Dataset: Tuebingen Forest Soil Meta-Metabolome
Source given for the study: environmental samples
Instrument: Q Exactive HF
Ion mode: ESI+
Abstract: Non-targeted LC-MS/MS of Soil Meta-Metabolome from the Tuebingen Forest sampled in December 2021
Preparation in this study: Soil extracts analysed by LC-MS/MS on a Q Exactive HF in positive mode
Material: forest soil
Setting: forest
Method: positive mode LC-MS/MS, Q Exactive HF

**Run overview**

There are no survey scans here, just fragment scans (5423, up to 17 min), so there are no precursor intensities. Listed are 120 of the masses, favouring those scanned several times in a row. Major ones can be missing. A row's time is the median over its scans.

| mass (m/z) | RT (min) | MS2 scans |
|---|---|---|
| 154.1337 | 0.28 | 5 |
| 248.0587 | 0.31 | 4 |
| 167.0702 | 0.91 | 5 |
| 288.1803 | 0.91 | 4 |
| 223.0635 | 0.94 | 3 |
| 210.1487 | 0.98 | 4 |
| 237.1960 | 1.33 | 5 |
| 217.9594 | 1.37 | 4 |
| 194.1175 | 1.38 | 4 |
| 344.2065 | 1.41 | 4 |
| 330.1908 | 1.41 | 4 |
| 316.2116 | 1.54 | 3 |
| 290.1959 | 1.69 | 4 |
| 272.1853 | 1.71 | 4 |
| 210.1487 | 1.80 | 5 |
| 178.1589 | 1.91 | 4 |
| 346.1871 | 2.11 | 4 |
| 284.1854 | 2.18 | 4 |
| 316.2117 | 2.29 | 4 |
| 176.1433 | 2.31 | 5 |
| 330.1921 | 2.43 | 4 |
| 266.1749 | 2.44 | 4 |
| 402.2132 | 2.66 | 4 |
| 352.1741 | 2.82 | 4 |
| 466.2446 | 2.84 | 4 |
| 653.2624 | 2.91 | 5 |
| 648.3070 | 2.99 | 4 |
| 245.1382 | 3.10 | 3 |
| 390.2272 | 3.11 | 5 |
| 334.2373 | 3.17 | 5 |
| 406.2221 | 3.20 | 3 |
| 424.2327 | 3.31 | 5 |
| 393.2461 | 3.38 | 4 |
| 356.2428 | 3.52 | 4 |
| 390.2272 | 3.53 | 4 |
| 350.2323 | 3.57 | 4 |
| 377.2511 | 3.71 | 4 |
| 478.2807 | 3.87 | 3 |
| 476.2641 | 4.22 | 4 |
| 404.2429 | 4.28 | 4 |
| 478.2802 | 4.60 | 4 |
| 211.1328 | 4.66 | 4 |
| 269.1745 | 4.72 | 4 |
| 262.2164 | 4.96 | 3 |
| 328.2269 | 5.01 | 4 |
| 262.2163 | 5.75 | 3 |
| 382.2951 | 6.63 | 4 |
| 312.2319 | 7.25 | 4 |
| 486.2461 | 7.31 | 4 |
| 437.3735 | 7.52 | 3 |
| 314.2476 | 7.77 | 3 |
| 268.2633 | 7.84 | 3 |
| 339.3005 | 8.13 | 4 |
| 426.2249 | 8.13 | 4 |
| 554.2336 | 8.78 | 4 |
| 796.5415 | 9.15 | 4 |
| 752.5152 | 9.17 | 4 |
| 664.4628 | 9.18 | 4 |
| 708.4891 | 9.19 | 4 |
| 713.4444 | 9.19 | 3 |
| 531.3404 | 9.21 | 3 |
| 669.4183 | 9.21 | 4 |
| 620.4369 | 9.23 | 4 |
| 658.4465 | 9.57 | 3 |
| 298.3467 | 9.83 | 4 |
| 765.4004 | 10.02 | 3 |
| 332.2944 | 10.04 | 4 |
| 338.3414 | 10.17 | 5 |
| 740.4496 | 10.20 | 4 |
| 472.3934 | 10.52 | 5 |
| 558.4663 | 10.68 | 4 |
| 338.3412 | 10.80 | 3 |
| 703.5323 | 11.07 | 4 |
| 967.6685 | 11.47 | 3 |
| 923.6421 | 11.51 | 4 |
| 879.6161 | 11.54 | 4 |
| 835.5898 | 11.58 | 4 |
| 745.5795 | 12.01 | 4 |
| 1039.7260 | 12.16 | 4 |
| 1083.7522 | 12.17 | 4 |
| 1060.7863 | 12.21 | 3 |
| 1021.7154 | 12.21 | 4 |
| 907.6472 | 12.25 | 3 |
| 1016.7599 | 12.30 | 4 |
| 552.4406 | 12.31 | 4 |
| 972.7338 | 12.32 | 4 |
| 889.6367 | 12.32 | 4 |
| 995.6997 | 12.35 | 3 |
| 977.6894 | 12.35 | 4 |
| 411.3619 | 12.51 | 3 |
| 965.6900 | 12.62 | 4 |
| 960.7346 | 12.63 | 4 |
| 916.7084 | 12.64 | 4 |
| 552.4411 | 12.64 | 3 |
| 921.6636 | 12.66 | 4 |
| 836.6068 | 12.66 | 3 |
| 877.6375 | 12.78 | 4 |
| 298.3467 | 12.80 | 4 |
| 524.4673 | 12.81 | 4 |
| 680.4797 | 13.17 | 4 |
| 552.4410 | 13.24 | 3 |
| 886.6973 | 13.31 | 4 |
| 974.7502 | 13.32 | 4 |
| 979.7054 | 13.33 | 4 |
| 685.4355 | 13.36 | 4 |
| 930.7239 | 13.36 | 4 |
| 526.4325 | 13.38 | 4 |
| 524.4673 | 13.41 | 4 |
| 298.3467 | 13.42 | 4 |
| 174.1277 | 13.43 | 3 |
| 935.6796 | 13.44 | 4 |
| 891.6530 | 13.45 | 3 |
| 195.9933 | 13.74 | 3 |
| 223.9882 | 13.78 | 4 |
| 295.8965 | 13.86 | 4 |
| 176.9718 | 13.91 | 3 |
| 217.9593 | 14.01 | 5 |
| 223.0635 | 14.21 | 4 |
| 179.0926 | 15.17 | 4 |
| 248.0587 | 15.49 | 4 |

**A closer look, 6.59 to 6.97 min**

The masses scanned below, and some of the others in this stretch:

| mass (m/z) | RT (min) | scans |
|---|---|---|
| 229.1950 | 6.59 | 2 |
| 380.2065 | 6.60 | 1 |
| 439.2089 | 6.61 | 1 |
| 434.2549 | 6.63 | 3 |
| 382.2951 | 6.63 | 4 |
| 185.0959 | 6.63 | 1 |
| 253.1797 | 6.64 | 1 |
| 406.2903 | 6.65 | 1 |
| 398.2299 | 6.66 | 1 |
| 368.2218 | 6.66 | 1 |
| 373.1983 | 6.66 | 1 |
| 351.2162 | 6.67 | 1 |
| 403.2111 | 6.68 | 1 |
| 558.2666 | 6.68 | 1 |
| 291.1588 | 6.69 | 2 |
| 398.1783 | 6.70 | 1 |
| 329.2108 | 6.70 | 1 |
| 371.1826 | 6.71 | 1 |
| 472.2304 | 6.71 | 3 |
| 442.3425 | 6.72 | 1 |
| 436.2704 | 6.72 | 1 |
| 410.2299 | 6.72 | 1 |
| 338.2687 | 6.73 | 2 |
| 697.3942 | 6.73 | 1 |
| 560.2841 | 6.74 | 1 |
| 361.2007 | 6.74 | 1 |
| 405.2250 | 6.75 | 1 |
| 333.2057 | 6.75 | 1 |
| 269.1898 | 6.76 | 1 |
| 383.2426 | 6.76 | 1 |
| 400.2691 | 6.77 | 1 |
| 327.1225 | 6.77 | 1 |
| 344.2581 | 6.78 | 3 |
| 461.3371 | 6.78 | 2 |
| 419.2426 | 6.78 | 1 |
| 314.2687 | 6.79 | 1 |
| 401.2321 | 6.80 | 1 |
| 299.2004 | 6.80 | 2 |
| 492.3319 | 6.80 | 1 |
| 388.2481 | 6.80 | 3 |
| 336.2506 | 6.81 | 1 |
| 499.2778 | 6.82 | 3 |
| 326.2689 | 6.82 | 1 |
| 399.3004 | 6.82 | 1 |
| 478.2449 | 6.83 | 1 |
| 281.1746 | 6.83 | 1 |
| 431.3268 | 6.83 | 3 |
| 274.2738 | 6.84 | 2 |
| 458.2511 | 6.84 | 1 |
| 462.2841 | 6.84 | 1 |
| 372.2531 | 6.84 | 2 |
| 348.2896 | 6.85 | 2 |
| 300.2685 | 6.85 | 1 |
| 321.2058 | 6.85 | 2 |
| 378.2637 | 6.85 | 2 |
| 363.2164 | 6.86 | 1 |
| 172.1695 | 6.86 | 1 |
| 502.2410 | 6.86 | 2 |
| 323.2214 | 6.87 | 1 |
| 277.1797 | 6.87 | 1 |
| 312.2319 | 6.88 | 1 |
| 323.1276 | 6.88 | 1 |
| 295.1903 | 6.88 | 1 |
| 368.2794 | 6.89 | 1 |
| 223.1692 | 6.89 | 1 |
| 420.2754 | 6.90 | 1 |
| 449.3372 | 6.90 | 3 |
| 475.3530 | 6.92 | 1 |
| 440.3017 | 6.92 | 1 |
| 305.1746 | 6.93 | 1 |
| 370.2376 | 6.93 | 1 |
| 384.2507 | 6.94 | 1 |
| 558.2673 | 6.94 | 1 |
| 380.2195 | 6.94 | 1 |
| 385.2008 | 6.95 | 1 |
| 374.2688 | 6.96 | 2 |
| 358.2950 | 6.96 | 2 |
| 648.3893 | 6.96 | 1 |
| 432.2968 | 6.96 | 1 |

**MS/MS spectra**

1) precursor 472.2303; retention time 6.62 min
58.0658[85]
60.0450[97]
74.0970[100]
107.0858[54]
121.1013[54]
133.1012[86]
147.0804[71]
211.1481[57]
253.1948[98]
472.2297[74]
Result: By mass alone: 147.0804 C10H11O+, 107.0858 C8H11+.

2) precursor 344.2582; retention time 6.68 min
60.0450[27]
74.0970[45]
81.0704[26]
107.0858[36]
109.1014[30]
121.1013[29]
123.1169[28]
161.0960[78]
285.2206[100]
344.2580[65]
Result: C22H34NO2+; most likely C22H33NO2 as [M+H]+. No structure assigned.
Annotated peaks:
60.0450 = C2H6NO+
74.0970 = C4H12N+
81.0704 = C6H9+
107.0858 = C8H11+
109.1014 = C8H13+
161.0960 = C11H13O+
344.2580 = precursor

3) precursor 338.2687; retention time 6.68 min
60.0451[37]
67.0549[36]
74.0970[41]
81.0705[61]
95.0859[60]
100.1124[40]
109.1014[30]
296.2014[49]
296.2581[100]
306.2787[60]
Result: Ion formula C20H36NO3+; adduct and structure open.
Annotated peaks:
60.0451 = C2H6NO+
67.0549 = C5H7+
74.0970 = C4H12N+
81.0705 = C6H9+
95.0859 = C7H11+
100.1124 = C6H14N+
109.1014 = C8H13+
296.2581 = C18H34NO2+ (C2H2O lost)

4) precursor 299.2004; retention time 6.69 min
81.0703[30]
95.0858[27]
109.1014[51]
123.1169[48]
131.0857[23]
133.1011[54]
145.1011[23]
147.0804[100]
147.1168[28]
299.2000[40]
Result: Ion formula C20H27O2+; adduct and structure open. Likely class: Prenol lipids.
Annotated peaks:
81.0703 = C6H9+
95.0858 = C7H11+
109.1014 = C8H13+
147.0804 = C10H11O+
299.2000 = precursor

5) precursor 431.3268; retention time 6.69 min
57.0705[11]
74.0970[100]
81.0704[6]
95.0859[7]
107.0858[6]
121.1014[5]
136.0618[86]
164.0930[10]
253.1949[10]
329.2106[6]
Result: By mass alone: 164.0930 C7H10N5+, 107.0858 C8H11+, 95.0859 C7H11+, 81.0704 C6H9+, 74.0970 C4H12N+.

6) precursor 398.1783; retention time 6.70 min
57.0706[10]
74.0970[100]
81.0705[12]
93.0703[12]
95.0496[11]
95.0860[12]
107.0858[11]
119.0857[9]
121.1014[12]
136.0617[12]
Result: By mass alone: 119.0857 C9H11+, 107.0858 C8H11+, 95.0860 C7H11+, 95.0496 C6H7O+, 93.0703 C7H9+, 74.0970 C4H12N+. Ranked ion formulas (unconfirmed): C23H28NO3S+, score 0.33; C17H29NNaO8+, score 0.22.

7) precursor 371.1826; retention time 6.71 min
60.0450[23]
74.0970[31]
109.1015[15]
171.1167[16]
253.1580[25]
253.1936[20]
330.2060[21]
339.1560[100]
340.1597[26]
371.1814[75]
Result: C20H28NaO5+; most likely C20H28O5 as [M+Na]+. No structure assigned.

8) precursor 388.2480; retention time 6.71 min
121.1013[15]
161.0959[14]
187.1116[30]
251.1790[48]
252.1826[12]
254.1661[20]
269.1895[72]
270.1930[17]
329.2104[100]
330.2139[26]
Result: Best ion formula, uncertain: C23H34NO4+.
Annotated peaks:
161.0959 = C11H13O+
187.1116 = C13H15O+
251.1790 = C19H23+
254.1661 = C18H22O+•
269.1895 = C19H25O+

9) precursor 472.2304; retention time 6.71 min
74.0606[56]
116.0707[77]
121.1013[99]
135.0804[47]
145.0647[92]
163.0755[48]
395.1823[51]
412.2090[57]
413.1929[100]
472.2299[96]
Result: By mass alone: 145.0647 C10H9O+, 135.0804 C9H11O+, 116.0707 C5H10NO2+, 74.0606 C3H8NO+. Ranked ion formulas (unconfirmed): C19H39NO10P+, score 0.23; C24H35NNaO7+, score 0.12.

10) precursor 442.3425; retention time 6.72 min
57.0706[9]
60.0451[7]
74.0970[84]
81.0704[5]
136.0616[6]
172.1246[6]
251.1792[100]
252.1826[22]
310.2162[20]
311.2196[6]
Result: By mass alone: 81.0704 C6H9+.

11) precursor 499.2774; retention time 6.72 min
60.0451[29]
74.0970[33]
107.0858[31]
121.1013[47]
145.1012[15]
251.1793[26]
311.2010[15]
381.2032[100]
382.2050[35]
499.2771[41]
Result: By mass alone: 107.0858 C8H11+, 74.0970 C4H12N+.

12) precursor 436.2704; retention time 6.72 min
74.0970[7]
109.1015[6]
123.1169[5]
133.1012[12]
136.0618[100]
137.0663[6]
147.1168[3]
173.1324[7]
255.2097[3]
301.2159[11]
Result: Best ion formula, uncertain: C24H38NO6+. A better scan would help confirm this.

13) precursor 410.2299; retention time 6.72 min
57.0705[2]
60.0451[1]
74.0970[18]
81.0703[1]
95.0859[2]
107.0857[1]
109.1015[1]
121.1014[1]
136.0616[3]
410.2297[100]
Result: Best ion formula, uncertain: C23H33NNaO4+. This ion alone may not settle the call.
Annotated peaks:
57.0705 = C4H9+
60.0451 = C2H6NO+
74.0970 = C4H12N+
81.0703 = C6H9+
95.0859 = C7H11+
107.0857 = C8H11+
109.1015 = C8H13+
410.2297 = precursor

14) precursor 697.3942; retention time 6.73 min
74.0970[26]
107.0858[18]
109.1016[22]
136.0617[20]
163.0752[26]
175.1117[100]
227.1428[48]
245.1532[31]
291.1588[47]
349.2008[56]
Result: Appears at about the same time as scan 7, and the two masses fit one molecule, C20H28O5, as [M+Na]+ there and [2M+H]+ here. So this ion is probably C40H57O10+.
Annotated peaks:
107.0858 = C8H11+
109.1016 = C8H13+
163.0752 = C10H11O2+
175.1117 = C12H15O+
227.1428 = C16H19O+
245.1532 = C16H21O2+
291.1588 = C17H23O4+
349.2008 = C20H29O5+

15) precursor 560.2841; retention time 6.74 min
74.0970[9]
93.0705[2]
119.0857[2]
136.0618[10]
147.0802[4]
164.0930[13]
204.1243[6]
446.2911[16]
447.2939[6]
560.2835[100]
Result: By mass alone: 164.0930 C7H10N5+, 147.0802 C10H11O+, 119.0857 C9H11+, 93.0705 C7H9+, 74.0970 C4H12N+.

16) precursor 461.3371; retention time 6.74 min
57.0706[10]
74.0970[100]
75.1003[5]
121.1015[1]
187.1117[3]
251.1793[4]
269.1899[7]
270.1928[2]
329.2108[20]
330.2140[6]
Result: Best ion formula, uncertain: C27H45N2O4+.
Annotated peaks:
57.0706 = C4H9+
74.0970 = C4H12N+
251.1793 = C19H23+
269.1899 = C19H25O+
329.2108 = C21H29O3+

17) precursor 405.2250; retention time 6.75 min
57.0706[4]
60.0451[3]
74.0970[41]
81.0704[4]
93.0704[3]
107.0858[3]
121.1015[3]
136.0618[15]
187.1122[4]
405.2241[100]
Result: Best ion formula, uncertain: C21H34NaO6+. A better scan would help confirm this.

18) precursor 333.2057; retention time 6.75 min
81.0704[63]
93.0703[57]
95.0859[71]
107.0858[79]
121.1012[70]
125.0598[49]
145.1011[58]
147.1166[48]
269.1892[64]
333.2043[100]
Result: Precursor loses CH2O2 + H2O to 269.1892. By mass alone: 125.0598 C7H9O2+, 107.0858 C8H11+, 95.0859 C7H11+, 93.0703 C7H9+, 81.0704 C6H9+.

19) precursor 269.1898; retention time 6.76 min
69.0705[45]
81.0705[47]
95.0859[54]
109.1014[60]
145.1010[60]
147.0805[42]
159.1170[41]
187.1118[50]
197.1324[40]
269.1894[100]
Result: Ion formula C19H25O+; adduct and structure open.
Annotated peaks:
69.0705 = C5H9+
81.0705 = C6H9+
95.0859 = C7H11+
109.1014 = C8H13+
147.0805 = C10H11O+
187.1118 = C13H15O+ (C6H10 lost)
197.1324 = C15H17+ (C4H8O lost)
269.1894 = precursor

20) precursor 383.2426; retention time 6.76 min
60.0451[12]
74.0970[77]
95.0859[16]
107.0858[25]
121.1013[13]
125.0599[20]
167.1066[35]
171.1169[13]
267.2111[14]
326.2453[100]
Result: Best ion formula, uncertain: C21H35O6+.
Annotated peaks:
95.0859 = C7H11+
107.0858 = C8H11+
125.0599 = C7H9O2+
167.1066 = C10H15O2+
267.2111 = C20H27+

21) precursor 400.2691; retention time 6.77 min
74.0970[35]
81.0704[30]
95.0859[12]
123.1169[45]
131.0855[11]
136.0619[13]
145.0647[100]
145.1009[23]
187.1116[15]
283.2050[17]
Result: Best ion formula, uncertain: C21H38NO6+.
Annotated peaks:
74.0970 = C4H12N+
81.0704 = C6H9+
95.0859 = C7H11+
145.0647 = C10H9O+
187.1116 = C13H15O+
283.2050 = C20H27O+

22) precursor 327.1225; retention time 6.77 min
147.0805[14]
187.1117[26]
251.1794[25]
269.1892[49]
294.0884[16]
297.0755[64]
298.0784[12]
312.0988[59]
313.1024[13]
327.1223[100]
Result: C19H19O5+; most likely C19H18O5 as [M+H]+. No structure assigned.
Annotated peaks:
147.0805 = C10H11O+
187.1117 = C13H15O+
294.0884 = C18H14O4+•
297.0755 = C17H13O5+ (C2H6 lost)
312.0988 = C18H16O5+•
327.1223 = precursor

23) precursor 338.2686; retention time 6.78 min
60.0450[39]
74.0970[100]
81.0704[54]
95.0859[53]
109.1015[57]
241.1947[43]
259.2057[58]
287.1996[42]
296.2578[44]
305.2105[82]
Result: Ion formula C20H36NO3+; adduct and structure open.
Annotated peaks:
60.0450 = C2H6NO+
74.0970 = C4H12N+
81.0704 = C6H9+
95.0859 = C7H11+
109.1015 = C8H13+
241.1947 = C18H25+
259.2057 = C18H27O+

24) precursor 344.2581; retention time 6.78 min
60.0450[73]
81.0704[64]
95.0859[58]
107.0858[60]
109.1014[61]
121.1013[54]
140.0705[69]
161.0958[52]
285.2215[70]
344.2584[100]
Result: Ion formula C22H34NO2+; adduct and structure open.
Annotated peaks:
60.0450 = C2H6NO+
81.0704 = C6H9+
95.0859 = C7H11+
107.0858 = C8H11+
109.1014 = C8H13+
140.0705 = C7H10NO2+
161.0958 = C11H13O+
285.2215 = C20H29O+ (C2H5NO lost)
344.2584 = precursor

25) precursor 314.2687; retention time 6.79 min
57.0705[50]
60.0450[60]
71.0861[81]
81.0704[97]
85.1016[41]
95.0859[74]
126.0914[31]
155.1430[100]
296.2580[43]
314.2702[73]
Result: C18H36NO3+; most likely C18H35NO3 as [M+H]+. No structure assigned.
Annotated peaks:
57.0705 = C4H9+
60.0450 = C2H6NO+
71.0861 = C5H11+
81.0704 = C6H9+
85.1016 = C6H13+
95.0859 = C7H11+
126.0914 = C7H12NO+
155.1430 = C10H19O+
296.2580 = C18H34NO2+ (H2O lost)
314.2702 = precursor

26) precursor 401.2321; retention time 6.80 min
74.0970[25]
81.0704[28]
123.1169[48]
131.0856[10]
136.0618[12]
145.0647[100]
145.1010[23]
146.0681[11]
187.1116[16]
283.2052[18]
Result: Ion formula C24H33O5+; adduct and structure open.
Annotated peaks:
81.0704 = C6H9+
145.0647 = C10H9O+
187.1116 = C13H15O+
283.2052 = C20H27O+

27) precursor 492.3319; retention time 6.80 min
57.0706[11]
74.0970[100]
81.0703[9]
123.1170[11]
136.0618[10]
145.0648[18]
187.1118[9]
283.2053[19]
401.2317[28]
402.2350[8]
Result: Ion formula C28H46NO6+; adduct and structure open.
Annotated peaks:
57.0706 = C4H9+
81.0703 = C6H9+
145.0648 = C10H9O+
187.1118 = C13H15O+
283.2053 = C20H27O+

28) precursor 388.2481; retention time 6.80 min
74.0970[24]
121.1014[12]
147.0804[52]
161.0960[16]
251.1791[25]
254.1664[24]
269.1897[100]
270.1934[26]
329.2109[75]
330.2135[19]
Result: Best ion formula, uncertain: C23H34NO4+.
Annotated peaks:
74.0970 = C4H12N+
147.0804 = C10H11O+
161.0960 = C11H13O+
251.1791 = C19H23+
254.1664 = C18H22O+•
269.1897 = C19H25O+
329.2109 = C21H29O3+ (C2H5NO lost)

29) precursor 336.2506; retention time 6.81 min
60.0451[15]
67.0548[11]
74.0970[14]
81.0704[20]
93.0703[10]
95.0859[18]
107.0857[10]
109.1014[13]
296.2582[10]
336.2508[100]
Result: Elutes with scan 25, and together they fit one molecule, C18H35NO3, as [M+H]+ there and [M+Na]+ here. The ion is then C18H35NNaO3+.
Annotated peaks:
60.0451 = C2H6NO+
67.0548 = C5H7+
74.0970 = C4H12N+
81.0704 = C6H9+
93.0703 = C7H9+
95.0859 = C7H11+
107.0857 = C8H11+
109.1014 = C8H13+
296.2582 = C18H34NO2+ (HNaO lost)
336.2508 = precursor

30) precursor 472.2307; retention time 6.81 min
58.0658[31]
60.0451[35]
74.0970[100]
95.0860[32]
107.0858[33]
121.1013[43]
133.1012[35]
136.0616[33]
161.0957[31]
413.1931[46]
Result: By mass alone: 107.0858 C8H11+, 95.0860 C7H11+.

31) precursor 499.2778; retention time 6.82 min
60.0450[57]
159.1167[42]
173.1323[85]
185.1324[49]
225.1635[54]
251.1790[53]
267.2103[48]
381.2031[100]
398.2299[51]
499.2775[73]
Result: No confident match or formula.

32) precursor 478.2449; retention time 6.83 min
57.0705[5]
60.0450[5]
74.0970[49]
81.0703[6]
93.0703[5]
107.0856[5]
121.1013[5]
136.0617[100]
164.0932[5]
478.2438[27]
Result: By mass alone: 164.0932 C7H10N5+, 107.0856 C8H11+, 93.0703 C7H9+, 81.0703 C6H9+, 74.0970 C4H12N+.

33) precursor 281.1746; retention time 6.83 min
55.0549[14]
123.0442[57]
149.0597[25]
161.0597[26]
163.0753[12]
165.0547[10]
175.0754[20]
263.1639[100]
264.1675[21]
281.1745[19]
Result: Level 3: related to the [M+H]+ ion of 2-hydroxy-6-nonylbenzoic acid, CCCCCCCCCc1cccc(O)c1C(=O)O, with +O (+15.9949 Da). That gives C16H24O4 ([M+H]+). Reads as an extra oxygen (hydroxylated or oxidized form). Treat the relationship as a lead only.
Annotated peaks:
55.0549 = C4H7+
123.0442 = C7H7O2+
149.0597 = C9H9O2+
163.0753 = C10H11O2+
165.0547 = C9H9O3+
263.1639 = C16H23O3+ (H2O lost)
281.1745 = precursor

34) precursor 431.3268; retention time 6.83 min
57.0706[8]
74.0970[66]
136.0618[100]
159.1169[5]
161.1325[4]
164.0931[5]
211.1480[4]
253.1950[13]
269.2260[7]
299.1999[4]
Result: By mass alone: 164.0931 C7H10N5+.

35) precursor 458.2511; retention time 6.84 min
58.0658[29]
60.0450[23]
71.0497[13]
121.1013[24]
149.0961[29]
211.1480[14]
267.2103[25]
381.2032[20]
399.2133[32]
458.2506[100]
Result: By mass alone: 149.0961 C10H13O+, 71.0497 C4H7O+.

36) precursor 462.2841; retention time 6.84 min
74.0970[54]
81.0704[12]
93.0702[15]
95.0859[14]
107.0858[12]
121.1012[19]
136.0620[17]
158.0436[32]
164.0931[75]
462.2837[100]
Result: By mass alone: 164.0931 C7H10N5+, 107.0858 C8H11+, 95.0859 C7H11+, 93.0702 C7H9+, 81.0704 C6H9+, 74.0970 C4H12N+.

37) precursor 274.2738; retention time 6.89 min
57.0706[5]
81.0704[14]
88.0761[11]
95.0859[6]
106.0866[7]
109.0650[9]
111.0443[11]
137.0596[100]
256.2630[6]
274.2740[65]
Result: Ion formula C16H36NO2+; adduct and structure open.

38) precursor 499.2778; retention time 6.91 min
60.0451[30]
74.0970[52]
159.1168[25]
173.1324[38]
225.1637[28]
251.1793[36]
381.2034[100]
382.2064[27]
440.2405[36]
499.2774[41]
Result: No annotation.

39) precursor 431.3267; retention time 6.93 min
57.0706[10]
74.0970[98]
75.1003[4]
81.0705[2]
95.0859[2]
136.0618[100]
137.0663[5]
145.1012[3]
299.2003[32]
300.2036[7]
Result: By mass alone: 74.0970 C4H12N+.

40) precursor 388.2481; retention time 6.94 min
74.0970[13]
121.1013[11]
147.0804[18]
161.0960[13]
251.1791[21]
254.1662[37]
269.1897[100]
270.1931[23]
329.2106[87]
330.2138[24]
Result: Best ion formula, uncertain: C23H34NO4+.
Annotated peaks:
74.0970 = C4H12N+
147.0804 = C10H11O+
161.0960 = C11H13O+
251.1791 = C19H23+
254.1662 = C18H22O+•
269.1897 = C19H25O+
329.2106 = C21H29O3+ (C2H5NO lost)

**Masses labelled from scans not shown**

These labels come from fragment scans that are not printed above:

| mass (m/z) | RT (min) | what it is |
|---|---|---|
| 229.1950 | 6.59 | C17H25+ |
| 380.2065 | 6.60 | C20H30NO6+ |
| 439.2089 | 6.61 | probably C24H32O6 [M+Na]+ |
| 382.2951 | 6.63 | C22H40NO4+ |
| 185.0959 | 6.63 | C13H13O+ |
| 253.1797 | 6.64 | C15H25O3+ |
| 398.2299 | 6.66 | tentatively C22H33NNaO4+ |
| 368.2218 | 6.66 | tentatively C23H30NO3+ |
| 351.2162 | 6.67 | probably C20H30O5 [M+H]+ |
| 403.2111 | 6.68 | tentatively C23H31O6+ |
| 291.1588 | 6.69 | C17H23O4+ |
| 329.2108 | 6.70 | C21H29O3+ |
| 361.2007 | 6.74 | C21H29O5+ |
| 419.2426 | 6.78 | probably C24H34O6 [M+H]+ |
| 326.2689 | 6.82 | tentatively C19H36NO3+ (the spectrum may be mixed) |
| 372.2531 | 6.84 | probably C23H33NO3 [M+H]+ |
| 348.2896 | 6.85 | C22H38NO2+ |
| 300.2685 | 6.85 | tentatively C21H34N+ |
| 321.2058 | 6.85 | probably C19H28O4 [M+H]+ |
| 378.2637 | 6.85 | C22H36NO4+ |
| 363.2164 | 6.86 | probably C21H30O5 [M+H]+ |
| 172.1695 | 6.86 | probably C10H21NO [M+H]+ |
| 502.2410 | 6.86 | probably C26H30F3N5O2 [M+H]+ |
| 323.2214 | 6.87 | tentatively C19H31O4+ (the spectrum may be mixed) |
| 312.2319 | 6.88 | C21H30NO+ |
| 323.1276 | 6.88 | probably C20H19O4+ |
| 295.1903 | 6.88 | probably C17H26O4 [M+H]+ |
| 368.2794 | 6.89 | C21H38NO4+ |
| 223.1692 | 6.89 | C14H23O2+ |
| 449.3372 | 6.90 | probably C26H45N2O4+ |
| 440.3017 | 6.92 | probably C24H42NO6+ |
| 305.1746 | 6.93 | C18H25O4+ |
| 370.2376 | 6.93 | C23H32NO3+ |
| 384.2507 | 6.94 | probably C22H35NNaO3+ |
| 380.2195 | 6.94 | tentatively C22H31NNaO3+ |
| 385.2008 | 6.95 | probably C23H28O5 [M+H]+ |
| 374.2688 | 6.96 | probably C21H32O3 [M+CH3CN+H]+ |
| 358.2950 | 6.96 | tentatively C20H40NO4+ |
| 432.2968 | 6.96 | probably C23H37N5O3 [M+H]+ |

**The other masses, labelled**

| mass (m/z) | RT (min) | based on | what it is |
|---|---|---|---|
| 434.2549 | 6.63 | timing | probably [M+NH4]+ of the molecule that gives 439.2089 (C24H32O6) |
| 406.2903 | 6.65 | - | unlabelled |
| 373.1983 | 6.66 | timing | probably [M+Na]+ of the molecule that gives 351.2162 (C20H30O5) |
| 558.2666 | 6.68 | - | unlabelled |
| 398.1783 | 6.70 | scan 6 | unlabelled |
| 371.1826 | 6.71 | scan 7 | probably C20H28O5 [M+Na]+ |
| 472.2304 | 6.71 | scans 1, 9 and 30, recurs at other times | unlabelled (perhaps background, or a peak's tail) |
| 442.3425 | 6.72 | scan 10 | unlabelled |
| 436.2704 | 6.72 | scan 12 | tentatively C24H38NO6+ |
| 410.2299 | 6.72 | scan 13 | tentatively C23H33NNaO4+ |
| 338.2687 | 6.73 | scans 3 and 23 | C20H36NO3+ |
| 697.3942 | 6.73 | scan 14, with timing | probably [2M+H]+ of the molecule that gives 371.1826 (C20H28O5) |
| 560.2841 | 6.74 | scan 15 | unlabelled |
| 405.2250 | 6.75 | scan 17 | tentatively C21H34NaO6+ |
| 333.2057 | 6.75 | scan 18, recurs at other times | unlabelled (perhaps background, or a peak's tail) |
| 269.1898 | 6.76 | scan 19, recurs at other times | C19H25O+ (perhaps background, or a peak's tail) |
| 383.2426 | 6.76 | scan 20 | tentatively C21H35O6+ |
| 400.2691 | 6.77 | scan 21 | tentatively C21H38NO6+ |
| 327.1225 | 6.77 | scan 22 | probably C19H18O5 [M+H]+ |
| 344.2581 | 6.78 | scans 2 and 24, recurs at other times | probably C22H33NO2 [M+H]+ (perhaps background, or a peak's tail) |
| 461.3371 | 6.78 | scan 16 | tentatively C27H45N2O4+ |
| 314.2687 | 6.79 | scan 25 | probably C18H35NO3 [M+H]+ |
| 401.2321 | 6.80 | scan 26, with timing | probably [M+H-H2O]+ of the molecule that gives 419.2426 (C24H34O6) |
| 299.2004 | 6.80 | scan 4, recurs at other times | C20H27O2+ (perhaps background, or a peak's tail) |
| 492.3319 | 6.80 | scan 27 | C28H46NO6+ |
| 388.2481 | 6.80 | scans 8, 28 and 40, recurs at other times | tentatively C23H34NO4+ (perhaps background, or a peak's tail) |
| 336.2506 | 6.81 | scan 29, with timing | probably [M+Na]+ of the molecule that gives 314.2687 (C18H35NO3) |
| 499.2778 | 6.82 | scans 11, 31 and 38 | unlabelled |
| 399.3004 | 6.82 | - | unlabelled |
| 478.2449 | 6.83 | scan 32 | unlabelled |
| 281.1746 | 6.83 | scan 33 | probably C16H24O4 [M+H]+ |
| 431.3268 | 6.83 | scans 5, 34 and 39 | unlabelled |
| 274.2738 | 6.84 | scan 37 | probably C16H36NO2+ |
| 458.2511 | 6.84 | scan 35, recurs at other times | unlabelled (perhaps background, or a peak's tail) |
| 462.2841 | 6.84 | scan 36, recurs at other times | unlabelled (perhaps background, or a peak's tail) |
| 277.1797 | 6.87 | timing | probably [M+H-H2O]+ of the molecule that gives 295.1903 (C17H26O4) |
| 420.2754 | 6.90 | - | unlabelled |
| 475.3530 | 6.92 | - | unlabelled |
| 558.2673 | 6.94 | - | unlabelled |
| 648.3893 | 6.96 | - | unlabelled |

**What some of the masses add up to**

- At 6.61 min, 2 masses probably come from one molecule, C24H32O6: 439.2089 [M+Na]+ and 434.2549 [M+NH4]+.
- At 6.67 min, 2 masses probably come from one molecule, C20H30O5: 351.2162 [M+H]+ and 373.1983 [M+Na]+.
- At 6.71 min, 2 masses probably come from one molecule, C20H28O5: 371.1826 [M+Na]+ and 697.3942 [2M+H]+.
- At 6.78 min, 2 masses probably come from one molecule, C24H34O6: 419.2426 [M+H]+ and 401.2321 [M+H-H2O]+.
- At 6.79 min, 2 masses probably come from one molecule, C18H35NO3: 314.2687 [M+H]+ and 336.2506 [M+Na]+.
- At 6.88 min, 2 masses probably come from one molecule, C17H26O4: 295.1903 [M+H]+ and 277.1797 [M+H-H2O]+.